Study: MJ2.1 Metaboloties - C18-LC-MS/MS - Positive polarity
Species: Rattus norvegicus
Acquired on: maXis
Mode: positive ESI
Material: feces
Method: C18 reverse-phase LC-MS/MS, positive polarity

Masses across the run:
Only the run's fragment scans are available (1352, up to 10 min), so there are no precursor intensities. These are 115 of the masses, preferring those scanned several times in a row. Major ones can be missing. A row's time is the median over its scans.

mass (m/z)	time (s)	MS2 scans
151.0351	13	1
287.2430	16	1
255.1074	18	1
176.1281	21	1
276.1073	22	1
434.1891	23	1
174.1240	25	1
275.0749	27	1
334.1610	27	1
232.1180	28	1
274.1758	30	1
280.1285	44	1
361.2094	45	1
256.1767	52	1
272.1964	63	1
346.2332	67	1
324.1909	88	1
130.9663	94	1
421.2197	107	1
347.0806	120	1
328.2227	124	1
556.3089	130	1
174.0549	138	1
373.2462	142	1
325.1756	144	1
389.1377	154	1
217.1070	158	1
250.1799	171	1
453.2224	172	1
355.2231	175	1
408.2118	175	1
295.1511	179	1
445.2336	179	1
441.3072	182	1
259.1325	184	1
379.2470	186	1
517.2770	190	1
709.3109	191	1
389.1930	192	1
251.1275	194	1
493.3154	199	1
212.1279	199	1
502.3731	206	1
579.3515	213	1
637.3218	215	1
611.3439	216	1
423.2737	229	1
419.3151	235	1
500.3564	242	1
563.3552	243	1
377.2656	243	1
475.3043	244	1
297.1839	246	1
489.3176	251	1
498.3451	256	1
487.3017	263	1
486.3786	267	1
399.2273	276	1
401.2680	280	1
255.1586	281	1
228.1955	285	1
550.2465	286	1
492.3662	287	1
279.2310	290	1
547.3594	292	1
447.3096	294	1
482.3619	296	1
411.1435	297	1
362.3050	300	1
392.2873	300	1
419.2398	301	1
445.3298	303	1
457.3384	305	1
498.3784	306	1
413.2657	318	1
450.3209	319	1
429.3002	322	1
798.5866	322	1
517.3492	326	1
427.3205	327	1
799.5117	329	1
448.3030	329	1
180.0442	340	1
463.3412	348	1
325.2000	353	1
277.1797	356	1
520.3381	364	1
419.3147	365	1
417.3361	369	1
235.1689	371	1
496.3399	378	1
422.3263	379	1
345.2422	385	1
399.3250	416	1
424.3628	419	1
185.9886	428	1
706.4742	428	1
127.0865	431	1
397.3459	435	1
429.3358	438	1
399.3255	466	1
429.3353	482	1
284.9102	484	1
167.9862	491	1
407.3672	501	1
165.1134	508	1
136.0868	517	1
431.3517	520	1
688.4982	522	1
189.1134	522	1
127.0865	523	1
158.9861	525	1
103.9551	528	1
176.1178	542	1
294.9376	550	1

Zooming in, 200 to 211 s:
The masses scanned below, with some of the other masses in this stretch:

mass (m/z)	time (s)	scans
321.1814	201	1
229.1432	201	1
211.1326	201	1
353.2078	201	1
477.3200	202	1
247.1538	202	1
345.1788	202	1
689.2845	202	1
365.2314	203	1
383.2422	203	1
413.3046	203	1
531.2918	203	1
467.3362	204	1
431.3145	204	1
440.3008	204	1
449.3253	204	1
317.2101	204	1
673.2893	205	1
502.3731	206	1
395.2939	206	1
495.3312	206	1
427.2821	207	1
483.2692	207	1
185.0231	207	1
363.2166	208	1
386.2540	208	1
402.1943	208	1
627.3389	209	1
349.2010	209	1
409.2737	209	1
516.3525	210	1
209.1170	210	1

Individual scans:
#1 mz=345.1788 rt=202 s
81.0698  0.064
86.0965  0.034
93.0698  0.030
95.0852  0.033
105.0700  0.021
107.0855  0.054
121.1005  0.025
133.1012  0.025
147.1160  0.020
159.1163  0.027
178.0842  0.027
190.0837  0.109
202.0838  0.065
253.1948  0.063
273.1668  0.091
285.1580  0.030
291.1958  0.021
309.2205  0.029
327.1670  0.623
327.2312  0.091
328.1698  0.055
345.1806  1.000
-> Fragments with one fitting formula: 107.0855 C8H11+, 95.0852 C7H11+, 86.0965 C5H12N+, 81.0698 C6H9+.

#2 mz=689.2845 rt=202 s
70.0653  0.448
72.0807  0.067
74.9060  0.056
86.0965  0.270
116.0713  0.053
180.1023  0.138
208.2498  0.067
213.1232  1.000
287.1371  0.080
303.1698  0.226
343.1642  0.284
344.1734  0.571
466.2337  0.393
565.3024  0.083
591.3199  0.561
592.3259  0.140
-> Fragments with one fitting formula: 116.0713 C5H10NO2+, 86.0965 C5H12N+, 72.0807 C4H10N+, 70.0653 C4H8N+.

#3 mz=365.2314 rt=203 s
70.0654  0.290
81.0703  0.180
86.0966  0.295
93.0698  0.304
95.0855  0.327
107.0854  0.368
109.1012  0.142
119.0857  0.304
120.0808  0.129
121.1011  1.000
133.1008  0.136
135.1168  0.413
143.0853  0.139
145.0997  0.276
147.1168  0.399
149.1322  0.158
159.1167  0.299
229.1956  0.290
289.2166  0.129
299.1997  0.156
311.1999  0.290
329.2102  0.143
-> Mass differences fit 2 H2O to 329.2102, 3 H2O to 311.1999. Fragments with one fitting formula: 159.1167 C12H15+, 149.1322 C11H17+, 147.1168 C11H15+, 143.0853 C11H11+, 135.1168 C10H15+, 133.1008 C10H13+, 121.1011 C9H13+, 120.0808 C8H10N+, 119.0857 C9H11+, 109.1012 C8H13+, 107.0854 C8H11+, 95.0855 C7H11+, 93.0698 C7H9+, 86.0966 C5H12N+, 81.0703 C6H9+, 70.0654 C4H8N+.

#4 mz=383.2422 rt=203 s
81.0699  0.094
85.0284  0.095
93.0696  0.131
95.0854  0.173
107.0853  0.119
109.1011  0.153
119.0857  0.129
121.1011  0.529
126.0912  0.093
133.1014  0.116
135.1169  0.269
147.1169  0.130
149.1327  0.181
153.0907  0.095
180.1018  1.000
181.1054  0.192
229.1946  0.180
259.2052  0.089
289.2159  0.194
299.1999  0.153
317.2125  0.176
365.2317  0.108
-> Ion formula C21H35O6+; adduct and structure open. Another ion of the same compound would help confirm this. Estimated probability 0.94.
Peak formulas, by exact mass: 81.0699: C6H9+; 85.0284: C4H5O2+; 93.0696: C7H9+; 95.0854: C7H11+; 107.0853: C8H11+; 109.1011: C8H13+; 119.0857: C9H11+; 121.1011: C9H13+; 133.1014: C10H13+; 135.1169: C10H15+; 147.1169: C11H15+; 149.1327: C11H17+; 153.0907: C9H13O2+; 229.1946: C17H25+; 259.2052: C18H27O+; 289.2159: C19H29O2+ (C2H6O4 lost); 299.1999: C20H27O2+; 317.2125: C20H29O3+; 365.2317: C21H33O5+ (H2O lost)

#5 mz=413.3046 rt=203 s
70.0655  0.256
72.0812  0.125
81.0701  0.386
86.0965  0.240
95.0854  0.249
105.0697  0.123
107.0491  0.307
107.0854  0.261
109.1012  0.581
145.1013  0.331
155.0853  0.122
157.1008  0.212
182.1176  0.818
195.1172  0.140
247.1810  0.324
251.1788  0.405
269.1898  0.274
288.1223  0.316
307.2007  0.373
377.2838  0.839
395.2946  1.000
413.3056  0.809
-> Mass differences fit H2O to 395.2946, 2 H2O to 377.2838. Fragments with one fitting formula: 157.1008 C12H13+, 155.0853 C12H11+, 145.1013 C11H13+, 109.1012 C8H13+, 107.0854 C8H11+, 107.0491 C7H7O+, 105.0697 C8H9+, 95.0854 C7H11+, 86.0965 C5H12N+, 81.0701 C6H9+, 72.0812 C4H10N+, 70.0655 C4H8N+.

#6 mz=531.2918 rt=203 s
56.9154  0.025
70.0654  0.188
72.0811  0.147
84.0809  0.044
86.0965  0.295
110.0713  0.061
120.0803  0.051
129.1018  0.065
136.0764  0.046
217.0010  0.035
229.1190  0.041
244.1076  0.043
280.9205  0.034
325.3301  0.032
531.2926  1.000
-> Fragments with one fitting formula: 136.0764 C8H10NO+, 120.0803 C8H10N+, 86.0965 C5H12N+, 84.0809 C5H10N+, 72.0811 C4H10N+, 70.0654 C4H8N+.

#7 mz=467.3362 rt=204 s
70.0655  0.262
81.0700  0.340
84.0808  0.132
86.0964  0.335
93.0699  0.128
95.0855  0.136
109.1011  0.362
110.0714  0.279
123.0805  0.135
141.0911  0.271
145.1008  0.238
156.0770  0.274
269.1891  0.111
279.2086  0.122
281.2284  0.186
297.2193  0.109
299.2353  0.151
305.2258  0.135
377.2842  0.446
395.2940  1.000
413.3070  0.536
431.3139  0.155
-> Mass differences fit 2 H2O to 431.3139. Fragments with one fitting formula: 145.1008 C11H13+, 141.0911 C8H13O2+, 123.0805 C8H11O+, 109.1011 C8H13+, 95.0855 C7H11+, 93.0699 C7H9+, 86.0964 C5H12N+, 84.0808 C5H10N+, 81.0700 C6H9+, 70.0655 C4H8N+.

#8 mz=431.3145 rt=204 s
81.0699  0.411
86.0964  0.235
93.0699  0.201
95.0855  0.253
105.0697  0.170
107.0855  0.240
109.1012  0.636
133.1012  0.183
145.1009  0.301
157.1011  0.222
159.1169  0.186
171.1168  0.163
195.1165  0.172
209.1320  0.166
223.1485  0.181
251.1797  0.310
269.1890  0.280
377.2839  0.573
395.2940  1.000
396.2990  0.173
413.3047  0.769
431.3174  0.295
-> Mass differences fit H2O to 413.3047, 2 H2O to 395.2940, 3 H2O to 377.2839. Fragments with one fitting formula: 171.1168 C13H15+, 159.1169 C12H15+, 157.1011 C12H13+, 145.1009 C11H13+, 133.1012 C10H13+, 109.1012 C8H13+, 107.0855 C8H11+, 105.0697 C8H9+, 95.0855 C7H11+, 93.0699 C7H9+, 86.0964 C5H12N+, 81.0699 C6H9+.

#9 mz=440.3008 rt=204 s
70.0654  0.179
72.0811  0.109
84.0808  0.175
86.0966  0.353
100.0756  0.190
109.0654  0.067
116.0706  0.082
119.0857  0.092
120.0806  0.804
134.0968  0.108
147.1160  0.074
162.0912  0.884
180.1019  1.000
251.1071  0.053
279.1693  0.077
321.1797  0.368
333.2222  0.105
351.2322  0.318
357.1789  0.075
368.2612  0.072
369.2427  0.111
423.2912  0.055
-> Best ion formula, uncertain: C24H42NO6+. This spectrum alone may not be enough to confirm it. Estimated probability 0.66.
Peak formulas, by exact mass: 109.0654: C7H9O+; 119.0857: C9H11+; 147.1160: C11H15+; 162.0912: C10H12NO+; 180.1019: C10H14NO2+; 351.2322: C24H31O2+; 369.2427: C24H33O3+

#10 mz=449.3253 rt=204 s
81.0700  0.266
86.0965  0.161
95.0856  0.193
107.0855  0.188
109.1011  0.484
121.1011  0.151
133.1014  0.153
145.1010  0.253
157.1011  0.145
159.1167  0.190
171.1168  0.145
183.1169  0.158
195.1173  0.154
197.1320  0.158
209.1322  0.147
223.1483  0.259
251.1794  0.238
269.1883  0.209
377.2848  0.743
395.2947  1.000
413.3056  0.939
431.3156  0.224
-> Mass differences fit H2O to 431.3156, 2 H2O to 413.3056, 3 H2O to 395.2947. Fragments with one fitting formula: 171.1168 C13H15+, 159.1167 C12H15+, 157.1011 C12H13+, 145.1010 C11H13+, 133.1014 C10H13+, 121.1011 C9H13+, 109.1011 C8H13+, 107.0855 C8H11+, 95.0856 C7H11+, 86.0965 C5H12N+, 81.0700 C6H9+.

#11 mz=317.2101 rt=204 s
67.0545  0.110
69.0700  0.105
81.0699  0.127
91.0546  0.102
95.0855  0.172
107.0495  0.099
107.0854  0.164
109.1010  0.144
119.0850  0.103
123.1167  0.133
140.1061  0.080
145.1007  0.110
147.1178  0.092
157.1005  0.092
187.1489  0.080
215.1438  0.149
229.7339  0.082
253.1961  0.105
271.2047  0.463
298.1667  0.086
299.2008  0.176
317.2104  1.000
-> The ion is best explained as C20H29O3+.
Peak formulas, by exact mass: 67.0545: C5H7+; 69.0700: C5H9+; 81.0699: C6H9+; 91.0546: C7H7+; 95.0855: C7H11+; 107.0495: C7H7O+; 107.0854: C8H11+; 109.1010: C8H13+; 119.0850: C9H11+; 123.1167: C9H15+; 145.1007: C11H13+; 147.1178: C11H15+; 157.1005: C12H13+; 187.1489: C14H19+; 215.1438: C15H19O+; 253.1961: C19H25+ (CH2O2 + H2O lost); 271.2047: C19H27O+ (CH2O2 lost); 299.2008: C20H27O2+ (H2O lost); 317.2104: C20H29O3+ (precursor)

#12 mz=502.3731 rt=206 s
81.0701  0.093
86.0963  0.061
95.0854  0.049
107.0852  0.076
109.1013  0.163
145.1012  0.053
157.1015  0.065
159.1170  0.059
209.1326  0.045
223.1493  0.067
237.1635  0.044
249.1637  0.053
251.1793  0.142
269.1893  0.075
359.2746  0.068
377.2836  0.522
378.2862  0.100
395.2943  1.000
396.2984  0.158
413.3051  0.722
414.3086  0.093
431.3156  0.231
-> Likely formula C27H48O7 ([M+NH4]+, ion C27H52NO7+).

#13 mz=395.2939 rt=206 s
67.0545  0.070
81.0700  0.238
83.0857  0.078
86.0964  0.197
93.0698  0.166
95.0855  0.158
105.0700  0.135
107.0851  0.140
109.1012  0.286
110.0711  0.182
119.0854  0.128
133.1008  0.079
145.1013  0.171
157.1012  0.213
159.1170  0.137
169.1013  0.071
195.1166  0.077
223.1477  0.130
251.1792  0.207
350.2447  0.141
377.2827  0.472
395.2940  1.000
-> Mass differences fit H2O to 377.2827. Fragments with one fitting formula: 169.1013 C13H13+, 159.1170 C12H15+, 157.1012 C12H13+, 145.1013 C11H13+, 133.1008 C10H13+, 119.0854 C9H11+, 110.0711 C5H8N3+, 109.1012 C8H13+, 107.0851 C8H11+, 105.0700 C8H9+, 95.0855 C7H11+, 93.0698 C7H9+, 86.0964 C5H12N+, 83.0857 C6H11+, 81.0700 C6H9+, 67.0545 C5H7+.

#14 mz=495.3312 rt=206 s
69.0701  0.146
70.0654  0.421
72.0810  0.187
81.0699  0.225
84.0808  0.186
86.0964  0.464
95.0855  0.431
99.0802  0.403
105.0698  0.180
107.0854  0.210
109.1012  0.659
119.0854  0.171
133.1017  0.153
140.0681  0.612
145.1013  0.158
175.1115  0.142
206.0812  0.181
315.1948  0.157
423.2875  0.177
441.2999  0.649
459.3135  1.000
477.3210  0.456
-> Mass differences fit H2O to 477.3210, 3 H2O to 441.2999. Fragments with one fitting formula: 145.1013 C11H13+, 133.1017 C10H13+, 119.0854 C9H11+, 109.1012 C8H13+, 107.0854 C8H11+, 105.0698 C8H9+, 95.0855 C7H11+, 86.0964 C5H12N+, 84.0808 C5H10N+, 81.0699 C6H9+, 72.0810 C4H10N+, 70.0654 C4H8N+, 69.0701 C5H9+. Ranked ion formulas (unconfirmed): C29H43N4O3+, score 0.16.

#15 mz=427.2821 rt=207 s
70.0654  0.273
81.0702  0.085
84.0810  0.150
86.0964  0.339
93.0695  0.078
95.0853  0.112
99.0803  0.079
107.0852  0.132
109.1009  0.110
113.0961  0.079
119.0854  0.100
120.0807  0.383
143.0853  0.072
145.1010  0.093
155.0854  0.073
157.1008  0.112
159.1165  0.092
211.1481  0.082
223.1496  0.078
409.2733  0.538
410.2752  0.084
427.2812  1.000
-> Mass differences fit H2O to 409.2733. Fragments with one fitting formula: 159.1165 C12H15+, 157.1008 C12H13+, 155.0854 C12H11+, 145.1010 C11H13+, 143.0853 C11H11+, 120.0807 C8H10N+, 119.0854 C9H11+, 113.0961 C7H13O+, 109.1009 C8H13+, 107.0852 C8H11+, 95.0853 C7H11+, 93.0695 C7H9+, 86.0964 C5H12N+, 84.0810 C5H10N+, 81.0702 C6H9+, 70.0654 C4H8N+. Ranked ion formulas (unconfirmed): C21H40N4O3P+, score 0.44.

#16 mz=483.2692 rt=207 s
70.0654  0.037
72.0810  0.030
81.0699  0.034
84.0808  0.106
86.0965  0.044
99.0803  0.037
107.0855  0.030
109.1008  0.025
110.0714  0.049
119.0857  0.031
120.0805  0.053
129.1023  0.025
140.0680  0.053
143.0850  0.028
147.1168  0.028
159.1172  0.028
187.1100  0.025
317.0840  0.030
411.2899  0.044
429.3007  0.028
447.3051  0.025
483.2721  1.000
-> Fragments with one fitting formula: 159.1172 C12H15+, 147.1168 C11H15+, 143.0850 C11H11+, 129.1023 C6H13N2O+, 120.0805 C8H10N+, 119.0857 C9H11+, 109.1008 C8H13+, 107.0855 C8H11+, 86.0965 C5H12N+, 84.0808 C5H10N+, 81.0699 C6H9+, 72.0810 C4H10N+, 70.0654 C4H8N+.

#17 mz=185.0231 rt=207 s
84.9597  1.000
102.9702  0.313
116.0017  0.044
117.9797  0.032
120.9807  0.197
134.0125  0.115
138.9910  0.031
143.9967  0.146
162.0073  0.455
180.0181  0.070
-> Probably not a sample metabolite as such: calcium adduct ion, CaC5H9N2O3+. Estimated probability 0.93.

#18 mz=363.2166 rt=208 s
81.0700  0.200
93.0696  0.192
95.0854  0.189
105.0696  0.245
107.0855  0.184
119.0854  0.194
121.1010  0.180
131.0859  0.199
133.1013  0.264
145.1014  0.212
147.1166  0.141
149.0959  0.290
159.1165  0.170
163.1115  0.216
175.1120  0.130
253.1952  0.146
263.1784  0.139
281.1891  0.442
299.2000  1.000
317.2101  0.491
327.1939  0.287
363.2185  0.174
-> Likely formula C21H30O5 ([M+H]+, ion C21H31O5+). Estimated probability 0.77.
Peak formulas, by exact mass: 81.0700: C6H9+; 93.0696: C7H9+; 95.0854: C7H11+; 105.0696: C8H9+; 107.0855: C8H11+; 119.0854: C9H11+; 121.1010: C9H13+; 131.0859: C10H11+; 133.1013: C10H13+; 145.1014: C11H13+; 147.1166: C11H15+; 149.0959: C10H13O+; 159.1165: C12H15+; 163.1115: C11H15O+; 175.1120: C12H15O+; 253.1952: C19H25+; 263.1784: C20H23+; 281.1891: C20H25O+; 299.2000: C20H27O2+ (CH2O2 + H2O lost); 317.2101: C20H29O3+ (CH2O2 lost); 327.1939: C21H27O3+ (2 H2O lost); 363.2185: C21H31O5+ (precursor)

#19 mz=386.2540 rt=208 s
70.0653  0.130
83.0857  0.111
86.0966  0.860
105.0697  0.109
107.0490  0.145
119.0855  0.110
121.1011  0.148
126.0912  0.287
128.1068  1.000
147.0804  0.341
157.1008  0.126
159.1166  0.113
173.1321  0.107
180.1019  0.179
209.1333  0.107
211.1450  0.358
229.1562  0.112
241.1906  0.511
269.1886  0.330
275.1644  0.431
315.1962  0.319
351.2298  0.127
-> Best ion formula, uncertain: C20H36NO6+. Another ion of the same compound would help confirm this. Estimated probability 0.74.
Peak formulas, by exact mass: 83.0857: C6H11+; 105.0697: C8H9+; 107.0490: C7H7O+; 119.0855: C9H11+; 121.1011: C9H13+; 147.0804: C10H11O+; 157.1008: C12H13+; 159.1166: C12H15+; 173.1321: C13H17+; 180.1019: C10H14NO2+; 209.1333: C16H17+; 269.1886: C19H25O+; 275.1644: C17H23O3+; 315.1962: C20H27O3+

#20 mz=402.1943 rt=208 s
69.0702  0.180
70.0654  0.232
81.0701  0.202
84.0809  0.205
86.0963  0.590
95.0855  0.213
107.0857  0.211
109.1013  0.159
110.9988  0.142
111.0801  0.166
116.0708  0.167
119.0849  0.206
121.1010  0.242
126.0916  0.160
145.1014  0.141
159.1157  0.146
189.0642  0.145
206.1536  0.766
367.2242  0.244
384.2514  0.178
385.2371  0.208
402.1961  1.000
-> Fragments with one fitting formula: 145.1014 C11H13+, 126.0916 C7H12NO+, 121.1010 C9H13+, 119.0849 C9H11+, 116.0708 C5H10NO2+, 109.1013 C8H13+, 107.0857 C8H11+, 95.0855 C7H11+, 86.0963 C5H12N+, 84.0809 C5H10N+, 81.0701 C6H9+, 70.0654 C4H8N+, 69.0702 C5H9+.

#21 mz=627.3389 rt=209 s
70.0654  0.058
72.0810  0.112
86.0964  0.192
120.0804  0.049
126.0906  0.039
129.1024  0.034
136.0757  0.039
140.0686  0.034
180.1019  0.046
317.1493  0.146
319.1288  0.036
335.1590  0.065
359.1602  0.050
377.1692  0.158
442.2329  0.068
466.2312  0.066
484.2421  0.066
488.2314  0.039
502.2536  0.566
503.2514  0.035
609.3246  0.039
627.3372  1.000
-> Likely formula C33H46N4O8 ([M+H]+, ion C33H47N4O8+). Estimated probability 0.87. Likely class: Tetrapyrroles and derivatives. This scan alone may not settle the call.
Peak formulas, by exact mass: 70.0654: C4H8N+; 72.0810: C4H10N+; 86.0964: C5H12N+; 120.0804: C8H10N+; 126.0906: C7H12NO+; 129.1024: C6H13N2O+; 136.0757: C8H10NO+; 180.1019: C10H14NO2+; 317.1493: C17H21N2O4+; 319.1288: C16H19N2O5+; 335.1590: C17H23N2O5+; 359.1602: C19H23N2O5+; 377.1692: C19H25N2O6+; 442.2329: C24H32N3O5+; 484.2421: C26H34N3O6+; 502.2536: C26H36N3O7+; 627.3372: C33H47N4O8+ (precursor)

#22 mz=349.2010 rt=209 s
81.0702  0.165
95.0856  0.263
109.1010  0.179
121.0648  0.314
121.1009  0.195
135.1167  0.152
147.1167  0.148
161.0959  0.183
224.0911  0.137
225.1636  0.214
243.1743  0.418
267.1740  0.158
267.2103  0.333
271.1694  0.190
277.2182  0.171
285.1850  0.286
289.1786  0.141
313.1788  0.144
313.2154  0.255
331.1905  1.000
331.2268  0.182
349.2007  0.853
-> Ion formula C20H29O5+; adduct and structure open. Estimated probability 1.00.
Peak formulas, by exact mass: 81.0702: C6H9+; 95.0856: C7H11+; 109.1010: C8H13+; 121.0648: C8H9O+; 121.1009: C9H13+; 135.1167: C10H15+; 147.1167: C11H15+; 161.0959: C11H13O+; 225.1636: C17H21+; 243.1743: C17H23O+; 267.1740: C19H23O+; 271.1694: C18H23O2+ (C2H6O3 lost); 285.1850: C19H25O2+ (CH2O2 + H2O lost); 289.1786: C18H25O3+ (C2H4O2 lost); 313.1788: C20H25O3+ (2 H2O lost); 331.1905: C20H27O4+ (H2O lost); 349.2007: C20H29O5+ (precursor)

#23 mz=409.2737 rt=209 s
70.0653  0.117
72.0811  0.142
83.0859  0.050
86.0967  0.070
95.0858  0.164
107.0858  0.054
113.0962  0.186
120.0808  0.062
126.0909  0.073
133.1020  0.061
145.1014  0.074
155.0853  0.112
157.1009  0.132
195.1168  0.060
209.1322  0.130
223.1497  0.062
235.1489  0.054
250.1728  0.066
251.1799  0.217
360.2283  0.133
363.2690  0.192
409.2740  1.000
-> Mass differences fit CH2O2 to 363.2690. Fragments with one fitting formula: 157.1009 C12H13+, 155.0853 C12H11+, 145.1014 C11H13+, 133.1020 C10H13+, 120.0808 C8H10N+, 113.0962 C7H13O+, 107.0858 C8H11+, 95.0858 C7H11+, 86.0967 C5H12N+, 83.0859 C6H11+, 72.0811 C4H10N+, 70.0653 C4H8N+.

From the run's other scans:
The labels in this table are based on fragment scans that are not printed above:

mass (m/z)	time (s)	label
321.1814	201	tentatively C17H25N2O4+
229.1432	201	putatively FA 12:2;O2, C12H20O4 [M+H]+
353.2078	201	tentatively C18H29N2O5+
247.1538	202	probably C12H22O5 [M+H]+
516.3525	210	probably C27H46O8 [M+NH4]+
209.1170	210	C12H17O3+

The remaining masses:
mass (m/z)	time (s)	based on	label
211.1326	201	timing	probably [M+H-H2O]+ of the molecule that gives 229.1432 (putatively FA 12:2;O2)
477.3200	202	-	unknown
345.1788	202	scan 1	unknown
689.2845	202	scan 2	unknown
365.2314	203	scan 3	unknown
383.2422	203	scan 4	probably C21H35O6+
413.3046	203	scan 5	unknown
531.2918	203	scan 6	unknown
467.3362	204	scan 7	unknown
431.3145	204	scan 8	unknown
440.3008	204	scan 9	tentatively C24H42NO6+
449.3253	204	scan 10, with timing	probably [M+H-2H2O]+ of the molecule that gives 502.3731 (C27H48O7)
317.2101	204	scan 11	C20H29O3+
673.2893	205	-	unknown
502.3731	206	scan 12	probably C27H48O7 [M+NH4]+
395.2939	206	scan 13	unknown
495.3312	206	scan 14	unknown
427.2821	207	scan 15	unknown
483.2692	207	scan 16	unknown
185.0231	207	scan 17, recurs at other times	probably a calcium adduct ion (perhaps background, or a peak's tail)
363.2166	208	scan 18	probably C21H30O5 [M+H]+
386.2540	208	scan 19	tentatively C20H36NO6+
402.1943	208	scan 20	unknown
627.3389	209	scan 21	probably C33H46N4O8 [M+H]+
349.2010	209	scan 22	C20H29O5+
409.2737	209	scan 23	unknown

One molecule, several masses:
- At 201 s, 2 masses probably come from one molecule, putatively FA 12:2;O2 (C12H20O4): 229.1432 [M+H]+ and 211.1326 [M+H-H2O]+.
- At 206 s, 2 masses probably come from one molecule, C27H48O7: 502.3731 [M+NH4]+ and 449.3253 [M+H-2H2O]+.